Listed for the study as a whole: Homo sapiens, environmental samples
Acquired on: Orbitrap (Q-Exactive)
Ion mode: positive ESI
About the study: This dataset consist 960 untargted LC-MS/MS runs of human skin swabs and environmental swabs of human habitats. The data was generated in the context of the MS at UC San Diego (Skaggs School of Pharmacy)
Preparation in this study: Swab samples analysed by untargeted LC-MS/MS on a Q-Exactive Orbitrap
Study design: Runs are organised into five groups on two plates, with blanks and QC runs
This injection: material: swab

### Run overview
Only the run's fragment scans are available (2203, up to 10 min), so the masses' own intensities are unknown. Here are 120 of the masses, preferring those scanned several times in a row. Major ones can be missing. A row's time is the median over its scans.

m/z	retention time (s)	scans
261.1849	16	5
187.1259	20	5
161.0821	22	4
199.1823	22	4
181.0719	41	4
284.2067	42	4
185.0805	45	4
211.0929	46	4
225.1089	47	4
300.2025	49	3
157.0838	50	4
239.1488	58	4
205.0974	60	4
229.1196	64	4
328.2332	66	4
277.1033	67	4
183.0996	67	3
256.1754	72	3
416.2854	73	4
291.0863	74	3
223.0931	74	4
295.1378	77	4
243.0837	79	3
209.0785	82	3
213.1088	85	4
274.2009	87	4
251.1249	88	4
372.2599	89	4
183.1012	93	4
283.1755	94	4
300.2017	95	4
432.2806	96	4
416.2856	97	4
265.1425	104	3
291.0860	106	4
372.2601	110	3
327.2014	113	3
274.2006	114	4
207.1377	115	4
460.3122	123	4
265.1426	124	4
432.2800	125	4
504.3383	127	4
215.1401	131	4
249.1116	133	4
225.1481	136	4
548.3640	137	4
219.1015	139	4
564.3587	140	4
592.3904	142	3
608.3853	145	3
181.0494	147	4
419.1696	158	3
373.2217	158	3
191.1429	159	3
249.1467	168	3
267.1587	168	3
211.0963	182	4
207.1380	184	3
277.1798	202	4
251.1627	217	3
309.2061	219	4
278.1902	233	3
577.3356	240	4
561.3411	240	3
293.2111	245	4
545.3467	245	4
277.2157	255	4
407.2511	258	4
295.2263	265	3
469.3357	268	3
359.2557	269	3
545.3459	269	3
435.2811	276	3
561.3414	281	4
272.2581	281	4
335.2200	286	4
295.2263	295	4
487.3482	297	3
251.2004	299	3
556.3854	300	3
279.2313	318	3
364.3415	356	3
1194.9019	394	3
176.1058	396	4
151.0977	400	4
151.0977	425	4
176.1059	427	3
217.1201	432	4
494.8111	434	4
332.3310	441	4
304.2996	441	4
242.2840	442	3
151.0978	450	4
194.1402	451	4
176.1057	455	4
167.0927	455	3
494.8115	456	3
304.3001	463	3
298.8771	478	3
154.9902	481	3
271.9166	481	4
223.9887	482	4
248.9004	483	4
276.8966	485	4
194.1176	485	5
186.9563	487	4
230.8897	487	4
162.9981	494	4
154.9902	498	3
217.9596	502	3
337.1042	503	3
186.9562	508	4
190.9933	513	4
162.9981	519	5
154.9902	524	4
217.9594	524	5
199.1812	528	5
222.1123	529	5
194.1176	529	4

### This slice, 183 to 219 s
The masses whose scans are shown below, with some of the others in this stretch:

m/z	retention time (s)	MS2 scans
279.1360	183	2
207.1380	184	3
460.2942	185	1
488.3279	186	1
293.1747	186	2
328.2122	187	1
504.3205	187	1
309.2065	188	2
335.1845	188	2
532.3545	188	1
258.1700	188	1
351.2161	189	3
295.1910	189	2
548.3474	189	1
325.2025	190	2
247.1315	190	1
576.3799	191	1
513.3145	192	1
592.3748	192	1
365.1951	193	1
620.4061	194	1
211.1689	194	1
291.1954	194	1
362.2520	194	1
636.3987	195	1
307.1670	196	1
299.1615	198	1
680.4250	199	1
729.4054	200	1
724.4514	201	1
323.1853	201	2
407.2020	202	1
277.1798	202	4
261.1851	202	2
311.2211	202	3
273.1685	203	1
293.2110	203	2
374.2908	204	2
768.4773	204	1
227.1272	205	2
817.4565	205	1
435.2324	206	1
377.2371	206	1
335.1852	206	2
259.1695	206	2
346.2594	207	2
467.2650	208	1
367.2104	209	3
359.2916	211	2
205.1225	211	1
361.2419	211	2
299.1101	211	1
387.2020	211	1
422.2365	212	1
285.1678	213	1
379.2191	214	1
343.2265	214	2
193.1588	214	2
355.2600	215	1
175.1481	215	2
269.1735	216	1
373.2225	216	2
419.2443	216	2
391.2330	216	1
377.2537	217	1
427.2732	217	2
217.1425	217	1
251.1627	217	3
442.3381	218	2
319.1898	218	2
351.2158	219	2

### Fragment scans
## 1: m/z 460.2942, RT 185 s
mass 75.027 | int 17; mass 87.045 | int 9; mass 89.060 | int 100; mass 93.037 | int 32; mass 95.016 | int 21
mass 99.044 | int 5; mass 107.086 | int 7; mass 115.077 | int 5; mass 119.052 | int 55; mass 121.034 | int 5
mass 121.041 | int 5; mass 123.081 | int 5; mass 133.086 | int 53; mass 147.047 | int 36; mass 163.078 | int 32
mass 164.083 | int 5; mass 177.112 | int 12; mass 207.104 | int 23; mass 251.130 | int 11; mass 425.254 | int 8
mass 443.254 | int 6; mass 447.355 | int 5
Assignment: By mass alone: 107.086 C8H11+, 99.044 C5H7O2+, 89.060 C4H9O2+, 87.045 C4H7O2+. Commonly read as 89.060 (polyethylene glycol unit), though other structures fit. Formula: undetermined. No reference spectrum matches.

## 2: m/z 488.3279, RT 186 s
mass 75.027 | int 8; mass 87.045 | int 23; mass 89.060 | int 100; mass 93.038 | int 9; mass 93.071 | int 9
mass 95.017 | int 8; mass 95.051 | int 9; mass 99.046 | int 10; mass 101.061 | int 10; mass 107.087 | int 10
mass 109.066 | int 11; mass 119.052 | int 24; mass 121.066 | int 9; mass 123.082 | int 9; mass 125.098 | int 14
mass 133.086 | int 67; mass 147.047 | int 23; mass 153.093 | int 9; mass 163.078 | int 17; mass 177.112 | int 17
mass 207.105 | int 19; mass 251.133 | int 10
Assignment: By mass alone: 89.060 C4H9O2+. Commonly read as 89.060 (polyethylene glycol unit), though other structures fit. Formula: undetermined. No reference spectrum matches.

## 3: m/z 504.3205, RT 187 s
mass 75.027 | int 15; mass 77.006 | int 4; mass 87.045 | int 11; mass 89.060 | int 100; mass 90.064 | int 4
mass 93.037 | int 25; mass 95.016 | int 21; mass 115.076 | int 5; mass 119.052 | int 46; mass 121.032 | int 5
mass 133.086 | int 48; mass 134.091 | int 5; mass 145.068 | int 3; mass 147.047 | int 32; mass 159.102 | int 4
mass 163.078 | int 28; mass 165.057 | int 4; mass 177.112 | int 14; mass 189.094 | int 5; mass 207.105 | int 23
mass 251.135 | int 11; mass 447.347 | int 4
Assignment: By mass alone: 89.060 C4H9O2+, 87.045 C4H7O2+. Commonly read as 89.060 (polyethylene glycol unit), though other structures fit. Formula: undetermined. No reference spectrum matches.

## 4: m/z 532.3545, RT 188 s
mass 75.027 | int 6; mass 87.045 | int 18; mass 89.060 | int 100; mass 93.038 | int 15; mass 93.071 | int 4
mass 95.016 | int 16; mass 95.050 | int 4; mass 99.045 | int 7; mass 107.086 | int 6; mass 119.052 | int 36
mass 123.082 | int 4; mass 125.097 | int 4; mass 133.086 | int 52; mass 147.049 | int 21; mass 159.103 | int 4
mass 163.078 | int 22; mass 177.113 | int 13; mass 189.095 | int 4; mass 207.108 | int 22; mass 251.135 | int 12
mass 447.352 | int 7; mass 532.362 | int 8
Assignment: By mass alone: 107.086 C8H11+, 89.060 C4H9O2+, 87.045 C4H7O2+. Commonly read as 89.060 (polyethylene glycol unit), though other structures fit. Formula: undetermined. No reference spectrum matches.

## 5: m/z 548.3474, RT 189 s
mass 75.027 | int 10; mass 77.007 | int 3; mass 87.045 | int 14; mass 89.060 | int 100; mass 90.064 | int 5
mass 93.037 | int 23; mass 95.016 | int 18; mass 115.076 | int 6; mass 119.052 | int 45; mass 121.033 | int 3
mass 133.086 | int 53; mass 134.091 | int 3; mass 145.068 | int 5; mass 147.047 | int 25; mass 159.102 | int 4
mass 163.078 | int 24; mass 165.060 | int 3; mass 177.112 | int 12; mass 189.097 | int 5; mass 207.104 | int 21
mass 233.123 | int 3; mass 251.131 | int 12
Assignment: By mass alone: 115.076 C6H11O2+, 89.060 C4H9O2+, 87.045 C4H7O2+. Commonly read as 89.060 (polyethylene glycol unit), though other structures fit. Formula: undetermined. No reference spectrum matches.

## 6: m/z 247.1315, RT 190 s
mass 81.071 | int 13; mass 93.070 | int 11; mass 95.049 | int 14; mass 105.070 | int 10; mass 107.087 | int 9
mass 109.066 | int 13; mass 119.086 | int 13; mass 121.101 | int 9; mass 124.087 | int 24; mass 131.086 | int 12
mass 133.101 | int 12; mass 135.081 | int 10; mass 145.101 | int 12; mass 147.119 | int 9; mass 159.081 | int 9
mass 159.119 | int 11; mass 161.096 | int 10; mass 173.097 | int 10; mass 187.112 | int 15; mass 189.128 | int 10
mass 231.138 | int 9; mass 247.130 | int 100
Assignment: Mass differences fit C2H4O2 to 187.112. By mass alone: 145.101 C11H13+, 131.086 C10H11+, 124.087 C6H10N3+, 119.086 C9H11+, 95.049 C6H7O+. Formula: undetermined. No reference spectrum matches.

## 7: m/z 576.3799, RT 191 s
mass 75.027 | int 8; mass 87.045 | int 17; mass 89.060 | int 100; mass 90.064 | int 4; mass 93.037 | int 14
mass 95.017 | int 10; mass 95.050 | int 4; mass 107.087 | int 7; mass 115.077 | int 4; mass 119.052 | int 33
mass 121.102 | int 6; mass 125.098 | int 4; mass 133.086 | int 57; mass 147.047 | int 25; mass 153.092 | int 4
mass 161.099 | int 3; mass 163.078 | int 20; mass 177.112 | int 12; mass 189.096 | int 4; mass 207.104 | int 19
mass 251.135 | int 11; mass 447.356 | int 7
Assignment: By mass alone: 121.102 C9H13+, 89.060 C4H9O2+, 87.045 C4H7O2+. Commonly read as 89.060 (polyethylene glycol unit), though other structures fit. Formula: undetermined. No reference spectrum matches.

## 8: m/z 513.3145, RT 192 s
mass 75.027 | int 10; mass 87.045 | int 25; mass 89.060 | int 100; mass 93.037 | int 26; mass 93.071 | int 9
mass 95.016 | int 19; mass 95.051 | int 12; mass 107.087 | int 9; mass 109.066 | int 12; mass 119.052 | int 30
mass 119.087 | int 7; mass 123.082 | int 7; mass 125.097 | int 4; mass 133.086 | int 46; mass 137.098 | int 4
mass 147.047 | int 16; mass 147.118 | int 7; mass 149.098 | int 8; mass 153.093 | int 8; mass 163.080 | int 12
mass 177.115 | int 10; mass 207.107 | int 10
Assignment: By mass alone: 147.118 C11H15+, 89.060 C4H9O2+, 87.045 C4H7O2+. Commonly read as 89.060 (polyethylene glycol unit), though other structures fit. Formula: undetermined. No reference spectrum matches.

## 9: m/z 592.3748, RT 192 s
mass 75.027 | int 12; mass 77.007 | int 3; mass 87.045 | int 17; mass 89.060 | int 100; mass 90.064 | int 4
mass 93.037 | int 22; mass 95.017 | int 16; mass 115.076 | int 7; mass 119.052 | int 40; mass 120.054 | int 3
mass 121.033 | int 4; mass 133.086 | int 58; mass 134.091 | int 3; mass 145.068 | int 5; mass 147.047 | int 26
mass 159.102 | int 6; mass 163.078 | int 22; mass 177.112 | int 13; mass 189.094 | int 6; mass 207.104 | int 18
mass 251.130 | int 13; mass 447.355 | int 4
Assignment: By mass alone: 89.060 C4H9O2+, 87.045 C4H7O2+. Commonly read as 89.060 (polyethylene glycol unit), though other structures fit. Formula: undetermined. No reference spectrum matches.

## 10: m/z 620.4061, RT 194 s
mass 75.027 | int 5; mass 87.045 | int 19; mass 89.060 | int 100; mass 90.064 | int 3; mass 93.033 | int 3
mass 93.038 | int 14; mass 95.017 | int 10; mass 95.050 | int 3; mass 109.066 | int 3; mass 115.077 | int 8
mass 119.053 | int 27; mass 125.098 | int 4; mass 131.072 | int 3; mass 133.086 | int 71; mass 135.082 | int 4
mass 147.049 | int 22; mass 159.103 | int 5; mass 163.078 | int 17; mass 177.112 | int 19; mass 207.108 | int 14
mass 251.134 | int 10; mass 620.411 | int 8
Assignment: By mass alone: 89.060 C4H9O2+, 87.045 C4H7O2+. Commonly read as 89.060 (polyethylene glycol unit), though other structures fit. Formula: undetermined. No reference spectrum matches.

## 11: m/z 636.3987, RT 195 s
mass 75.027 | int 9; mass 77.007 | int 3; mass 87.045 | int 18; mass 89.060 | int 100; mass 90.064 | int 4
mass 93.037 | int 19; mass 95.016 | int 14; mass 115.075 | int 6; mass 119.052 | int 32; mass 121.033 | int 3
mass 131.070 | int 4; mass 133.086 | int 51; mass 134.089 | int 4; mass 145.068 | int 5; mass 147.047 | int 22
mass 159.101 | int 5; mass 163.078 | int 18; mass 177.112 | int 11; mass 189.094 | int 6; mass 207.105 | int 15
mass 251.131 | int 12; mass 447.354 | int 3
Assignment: By mass alone: 89.060 C4H9O2+, 87.045 C4H7O2+. Commonly read as 89.060 (polyethylene glycol unit), though other structures fit. Formula: undetermined. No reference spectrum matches.

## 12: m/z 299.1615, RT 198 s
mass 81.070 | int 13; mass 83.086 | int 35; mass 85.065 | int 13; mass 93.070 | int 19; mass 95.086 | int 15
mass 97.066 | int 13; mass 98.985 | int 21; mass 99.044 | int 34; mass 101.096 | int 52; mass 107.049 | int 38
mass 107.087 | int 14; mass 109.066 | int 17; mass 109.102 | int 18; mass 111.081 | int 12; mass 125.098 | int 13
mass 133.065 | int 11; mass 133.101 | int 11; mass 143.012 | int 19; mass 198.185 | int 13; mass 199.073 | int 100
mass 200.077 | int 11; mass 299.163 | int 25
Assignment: The ion is C17H24NaO3+. This ion alone may not settle the call.

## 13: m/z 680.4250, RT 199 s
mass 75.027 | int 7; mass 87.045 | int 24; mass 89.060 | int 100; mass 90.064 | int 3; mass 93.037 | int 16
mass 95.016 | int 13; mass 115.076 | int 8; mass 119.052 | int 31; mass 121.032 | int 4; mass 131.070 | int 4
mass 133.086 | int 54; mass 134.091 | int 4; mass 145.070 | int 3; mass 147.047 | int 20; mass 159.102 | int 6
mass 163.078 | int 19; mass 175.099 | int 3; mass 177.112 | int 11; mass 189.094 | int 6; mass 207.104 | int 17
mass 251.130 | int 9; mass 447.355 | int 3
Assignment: By mass alone: 89.060 C4H9O2+, 87.045 C4H7O2+. Commonly read as 89.060 (polyethylene glycol unit), though other structures fit. Formula: undetermined. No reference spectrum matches.

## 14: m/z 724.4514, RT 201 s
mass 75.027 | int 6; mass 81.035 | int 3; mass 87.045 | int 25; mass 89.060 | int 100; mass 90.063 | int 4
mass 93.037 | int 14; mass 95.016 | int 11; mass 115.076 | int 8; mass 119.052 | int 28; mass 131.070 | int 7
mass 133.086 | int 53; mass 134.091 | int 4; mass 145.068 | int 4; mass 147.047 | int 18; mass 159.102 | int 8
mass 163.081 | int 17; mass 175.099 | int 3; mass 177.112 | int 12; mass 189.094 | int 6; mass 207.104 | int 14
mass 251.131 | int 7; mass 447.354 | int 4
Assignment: By mass alone: 115.076 C6H11O2+, 89.060 C4H9O2+, 87.045 C4H7O2+. Commonly read as 89.060 (polyethylene glycol unit), though other structures fit. Formula: undetermined. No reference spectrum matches.

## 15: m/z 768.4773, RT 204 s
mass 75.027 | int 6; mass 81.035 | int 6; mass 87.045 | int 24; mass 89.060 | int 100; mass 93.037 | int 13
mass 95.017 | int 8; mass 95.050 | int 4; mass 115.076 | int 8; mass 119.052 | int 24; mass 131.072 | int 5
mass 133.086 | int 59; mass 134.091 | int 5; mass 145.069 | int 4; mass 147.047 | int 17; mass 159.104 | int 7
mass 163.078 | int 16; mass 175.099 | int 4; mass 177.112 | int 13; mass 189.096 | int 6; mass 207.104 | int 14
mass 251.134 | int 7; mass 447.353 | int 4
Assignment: By mass alone: 115.076 C6H11O2+, 89.060 C4H9O2+, 87.045 C4H7O2+. Commonly read as 89.060 (polyethylene glycol unit), though other structures fit. Formula: undetermined. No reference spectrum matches.

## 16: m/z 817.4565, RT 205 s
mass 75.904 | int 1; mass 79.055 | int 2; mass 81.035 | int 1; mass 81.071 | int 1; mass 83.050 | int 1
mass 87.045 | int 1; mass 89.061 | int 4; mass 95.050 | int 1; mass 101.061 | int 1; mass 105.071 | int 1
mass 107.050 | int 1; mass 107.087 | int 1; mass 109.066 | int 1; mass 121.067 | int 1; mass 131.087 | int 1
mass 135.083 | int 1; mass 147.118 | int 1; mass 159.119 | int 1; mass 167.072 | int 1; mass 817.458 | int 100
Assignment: By mass alone: 105.071 C8H9+, 87.045 C4H7O2+, 79.055 C6H7+. Formula: undetermined. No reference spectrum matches.

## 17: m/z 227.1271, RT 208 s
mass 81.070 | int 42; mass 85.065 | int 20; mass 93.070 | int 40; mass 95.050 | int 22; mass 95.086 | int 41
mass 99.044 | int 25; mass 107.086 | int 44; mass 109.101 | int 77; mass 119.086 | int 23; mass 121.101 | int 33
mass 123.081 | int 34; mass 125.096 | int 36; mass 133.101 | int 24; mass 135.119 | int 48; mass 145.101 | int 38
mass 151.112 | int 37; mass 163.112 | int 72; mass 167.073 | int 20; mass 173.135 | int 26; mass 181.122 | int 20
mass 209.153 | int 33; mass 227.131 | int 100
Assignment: Mass differences fit CH2O2 to 181.122, CH2O2 + H2O to 163.112, C5H8O4 to 95.086, C6H10O4 to 81.070. By mass alone: 109.101 C8H13+, 107.086 C8H11+, 95.086 C7H11+, 93.070 C7H9+, 81.070 C6H9+. Formula: undetermined. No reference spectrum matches.

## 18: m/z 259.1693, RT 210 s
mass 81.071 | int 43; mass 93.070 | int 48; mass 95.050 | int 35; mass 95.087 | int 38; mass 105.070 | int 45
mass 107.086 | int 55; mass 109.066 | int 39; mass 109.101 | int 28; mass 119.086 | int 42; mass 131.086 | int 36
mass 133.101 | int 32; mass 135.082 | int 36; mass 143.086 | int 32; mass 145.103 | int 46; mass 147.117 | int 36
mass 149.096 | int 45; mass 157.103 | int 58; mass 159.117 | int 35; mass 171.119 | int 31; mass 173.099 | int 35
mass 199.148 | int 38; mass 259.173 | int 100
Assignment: Mass differences fit C2H4O2 to 199.148. By mass alone: 119.086 C9H11+, 107.086 C8H11+, 105.070 C8H9+, 93.070 C7H9+, 81.071 C6H9+. Formula: undetermined. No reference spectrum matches.

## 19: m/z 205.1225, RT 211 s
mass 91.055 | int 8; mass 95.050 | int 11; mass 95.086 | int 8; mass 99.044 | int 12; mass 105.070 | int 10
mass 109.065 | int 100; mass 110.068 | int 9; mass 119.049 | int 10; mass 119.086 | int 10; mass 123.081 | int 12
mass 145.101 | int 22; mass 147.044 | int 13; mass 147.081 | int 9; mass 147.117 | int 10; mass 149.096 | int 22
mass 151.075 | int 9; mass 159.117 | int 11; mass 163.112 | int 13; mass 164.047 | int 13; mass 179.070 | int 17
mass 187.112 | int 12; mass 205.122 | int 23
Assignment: The ion is C13H17O2+.

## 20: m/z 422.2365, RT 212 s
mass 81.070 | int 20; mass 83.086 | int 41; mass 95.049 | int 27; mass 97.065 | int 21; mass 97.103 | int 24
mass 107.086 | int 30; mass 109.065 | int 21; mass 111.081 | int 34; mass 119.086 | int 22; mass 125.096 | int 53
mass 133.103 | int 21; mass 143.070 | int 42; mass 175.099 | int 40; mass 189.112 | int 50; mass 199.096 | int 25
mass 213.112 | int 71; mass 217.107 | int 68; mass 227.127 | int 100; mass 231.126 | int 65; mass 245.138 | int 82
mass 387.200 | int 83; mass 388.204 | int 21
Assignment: The ion is C19H36NO9+. Class: Glycerolipids.

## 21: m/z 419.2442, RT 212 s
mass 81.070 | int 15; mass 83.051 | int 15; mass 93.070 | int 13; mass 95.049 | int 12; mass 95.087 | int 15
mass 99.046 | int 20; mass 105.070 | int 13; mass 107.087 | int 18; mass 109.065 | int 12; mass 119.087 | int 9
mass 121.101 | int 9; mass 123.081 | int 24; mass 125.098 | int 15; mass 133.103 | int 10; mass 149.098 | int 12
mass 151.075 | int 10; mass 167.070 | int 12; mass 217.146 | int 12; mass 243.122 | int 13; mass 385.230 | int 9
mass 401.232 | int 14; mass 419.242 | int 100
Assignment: Tentative composition C24H35O6+.

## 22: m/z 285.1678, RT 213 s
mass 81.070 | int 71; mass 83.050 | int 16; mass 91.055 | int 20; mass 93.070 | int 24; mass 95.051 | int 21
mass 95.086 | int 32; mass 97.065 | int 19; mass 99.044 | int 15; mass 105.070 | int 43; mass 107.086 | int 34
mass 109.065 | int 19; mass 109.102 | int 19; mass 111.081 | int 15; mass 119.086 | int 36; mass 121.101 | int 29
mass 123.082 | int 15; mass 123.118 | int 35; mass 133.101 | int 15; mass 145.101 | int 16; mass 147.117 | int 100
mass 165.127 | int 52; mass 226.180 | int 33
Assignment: Likely formula C15H24O5 ([M+H]+, ion C15H25O5+).

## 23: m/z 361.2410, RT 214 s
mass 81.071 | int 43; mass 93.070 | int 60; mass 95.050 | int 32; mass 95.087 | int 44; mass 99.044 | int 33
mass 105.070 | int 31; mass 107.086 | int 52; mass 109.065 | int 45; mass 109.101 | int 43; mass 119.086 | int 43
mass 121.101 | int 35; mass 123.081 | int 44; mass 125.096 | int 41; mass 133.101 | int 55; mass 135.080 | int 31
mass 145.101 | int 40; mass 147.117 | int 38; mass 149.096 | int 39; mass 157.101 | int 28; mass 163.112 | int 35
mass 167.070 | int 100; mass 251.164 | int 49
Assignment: By mass alone: 133.101 C10H13+, 109.101 C8H13+, 109.065 C7H9O+, 107.086 C8H11+, 93.070 C7H9+. Ranked ion formulas (unconfirmed): C19H37O4S+ 0.12. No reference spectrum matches.

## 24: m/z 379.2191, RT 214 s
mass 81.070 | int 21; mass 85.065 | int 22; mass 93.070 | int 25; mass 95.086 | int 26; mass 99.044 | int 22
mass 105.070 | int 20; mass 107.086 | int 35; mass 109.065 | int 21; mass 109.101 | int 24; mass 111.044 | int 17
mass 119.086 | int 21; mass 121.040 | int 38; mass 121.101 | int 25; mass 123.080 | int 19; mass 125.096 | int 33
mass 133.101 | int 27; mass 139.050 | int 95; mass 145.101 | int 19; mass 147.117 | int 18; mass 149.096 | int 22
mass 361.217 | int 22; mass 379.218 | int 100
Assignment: By mass alone: 139.050 C6H7N2O2+, 133.101 C10H13+, 107.086 C8H11+, 95.086 C7H11+, 93.070 C7H9+. Formula: undetermined. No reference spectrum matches.

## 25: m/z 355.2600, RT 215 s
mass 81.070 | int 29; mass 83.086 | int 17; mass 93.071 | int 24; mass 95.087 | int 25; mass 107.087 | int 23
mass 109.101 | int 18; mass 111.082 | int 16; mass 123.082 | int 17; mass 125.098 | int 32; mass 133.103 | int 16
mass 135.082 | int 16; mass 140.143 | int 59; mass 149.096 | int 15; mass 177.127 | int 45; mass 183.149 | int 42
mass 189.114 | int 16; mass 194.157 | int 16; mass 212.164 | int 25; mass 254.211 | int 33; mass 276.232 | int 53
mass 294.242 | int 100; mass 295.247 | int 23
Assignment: By mass alone: 140.143 C9H18N+, 109.101 C8H13+, 83.086 C6H11+, 81.070 C6H9+. Ranked ion formulas (unconfirmed): C19H35N2O4+ 0.10. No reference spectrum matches.

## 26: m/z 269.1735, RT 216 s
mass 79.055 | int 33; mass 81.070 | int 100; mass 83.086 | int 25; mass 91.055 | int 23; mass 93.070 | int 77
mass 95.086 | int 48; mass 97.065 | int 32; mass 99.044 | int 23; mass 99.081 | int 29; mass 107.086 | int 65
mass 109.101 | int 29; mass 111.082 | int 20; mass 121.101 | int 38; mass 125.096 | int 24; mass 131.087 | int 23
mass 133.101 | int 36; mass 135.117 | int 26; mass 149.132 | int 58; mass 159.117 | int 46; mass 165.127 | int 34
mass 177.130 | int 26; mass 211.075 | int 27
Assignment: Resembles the [M+H-H2O]+ spectrum of FA 18:2;O3 (m/z 311.2217); the precursor differs by -C3H6. Ion formula C15H25O4+. Treat the relationship as a lead only.

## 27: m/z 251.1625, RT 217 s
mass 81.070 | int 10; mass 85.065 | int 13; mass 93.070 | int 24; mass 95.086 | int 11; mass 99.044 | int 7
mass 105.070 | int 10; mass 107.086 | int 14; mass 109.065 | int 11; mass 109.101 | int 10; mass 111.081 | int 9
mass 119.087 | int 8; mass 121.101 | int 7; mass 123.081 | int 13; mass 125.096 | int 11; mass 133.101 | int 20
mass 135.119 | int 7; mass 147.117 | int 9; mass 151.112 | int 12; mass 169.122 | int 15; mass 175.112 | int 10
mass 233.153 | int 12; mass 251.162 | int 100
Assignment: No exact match. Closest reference: 5-hydroxyculmorin, CC1(C)C(O)CCC2(C)C3C(O)CC2(C)C(O)C31 ([M+H-H2O]+ 237.1849), shifted by +13.9793 (+O -H2). Ion formula C15H23O3+. The link is tentative.

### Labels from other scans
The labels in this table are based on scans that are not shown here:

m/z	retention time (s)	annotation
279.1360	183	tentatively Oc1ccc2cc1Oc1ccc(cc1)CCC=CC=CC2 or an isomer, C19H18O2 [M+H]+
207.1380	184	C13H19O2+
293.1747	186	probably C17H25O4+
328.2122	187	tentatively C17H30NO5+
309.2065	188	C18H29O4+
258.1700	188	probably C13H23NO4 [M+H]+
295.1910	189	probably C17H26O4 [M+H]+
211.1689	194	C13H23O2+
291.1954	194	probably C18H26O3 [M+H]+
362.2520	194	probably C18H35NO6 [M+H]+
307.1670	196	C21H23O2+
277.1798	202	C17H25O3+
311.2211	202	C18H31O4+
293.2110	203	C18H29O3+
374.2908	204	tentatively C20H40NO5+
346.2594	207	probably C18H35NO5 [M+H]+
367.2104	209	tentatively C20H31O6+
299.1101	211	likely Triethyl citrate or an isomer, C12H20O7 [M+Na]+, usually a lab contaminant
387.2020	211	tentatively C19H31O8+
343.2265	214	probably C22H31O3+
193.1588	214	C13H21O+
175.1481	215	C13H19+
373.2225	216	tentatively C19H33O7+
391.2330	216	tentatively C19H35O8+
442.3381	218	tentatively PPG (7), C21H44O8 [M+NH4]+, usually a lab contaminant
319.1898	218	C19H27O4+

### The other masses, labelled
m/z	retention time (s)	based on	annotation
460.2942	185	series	likely an ethoxylated polymer, in a series 44.026 Da apart in neutral mass
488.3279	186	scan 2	unlabelled
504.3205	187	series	likely an ethoxylated polymer, in a series 44.026 Da apart in neutral mass
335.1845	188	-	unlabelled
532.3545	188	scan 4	unlabelled
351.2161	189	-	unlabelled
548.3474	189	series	likely an ethoxylated polymer, in a series 44.026 Da apart in neutral mass
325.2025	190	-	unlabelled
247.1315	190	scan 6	unlabelled
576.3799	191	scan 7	unlabelled
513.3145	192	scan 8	unlabelled
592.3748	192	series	likely an ethoxylated polymer, in a series 44.026 Da apart in neutral mass
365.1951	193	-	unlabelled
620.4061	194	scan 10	unlabelled
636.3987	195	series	likely an ethoxylated polymer, in a series 44.026 Da apart in neutral mass
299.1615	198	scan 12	probably C17H24NaO3+
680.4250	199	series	likely an ethoxylated polymer, in a series 44.026 Da apart in neutral mass
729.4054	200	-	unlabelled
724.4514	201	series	likely an ethoxylated polymer, in a series 44.026 Da apart in neutral mass
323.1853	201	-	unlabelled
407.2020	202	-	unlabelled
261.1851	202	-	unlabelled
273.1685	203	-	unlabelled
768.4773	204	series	likely an ethoxylated polymer, in a series 44.026 Da apart in neutral mass
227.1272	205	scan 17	unlabelled
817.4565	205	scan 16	unlabelled
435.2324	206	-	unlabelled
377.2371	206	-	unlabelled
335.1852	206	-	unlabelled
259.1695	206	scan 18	unlabelled
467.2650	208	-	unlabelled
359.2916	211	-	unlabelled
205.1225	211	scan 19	C13H17O2+
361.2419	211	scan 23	unlabelled
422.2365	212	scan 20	C19H36NO9+
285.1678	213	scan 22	probably C15H24O5 [M+H]+
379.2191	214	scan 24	unlabelled
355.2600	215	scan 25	unlabelled
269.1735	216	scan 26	C15H25O4+
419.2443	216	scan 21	tentatively C24H35O6+
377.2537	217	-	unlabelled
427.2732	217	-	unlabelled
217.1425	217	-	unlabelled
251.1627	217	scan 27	C15H23O3+
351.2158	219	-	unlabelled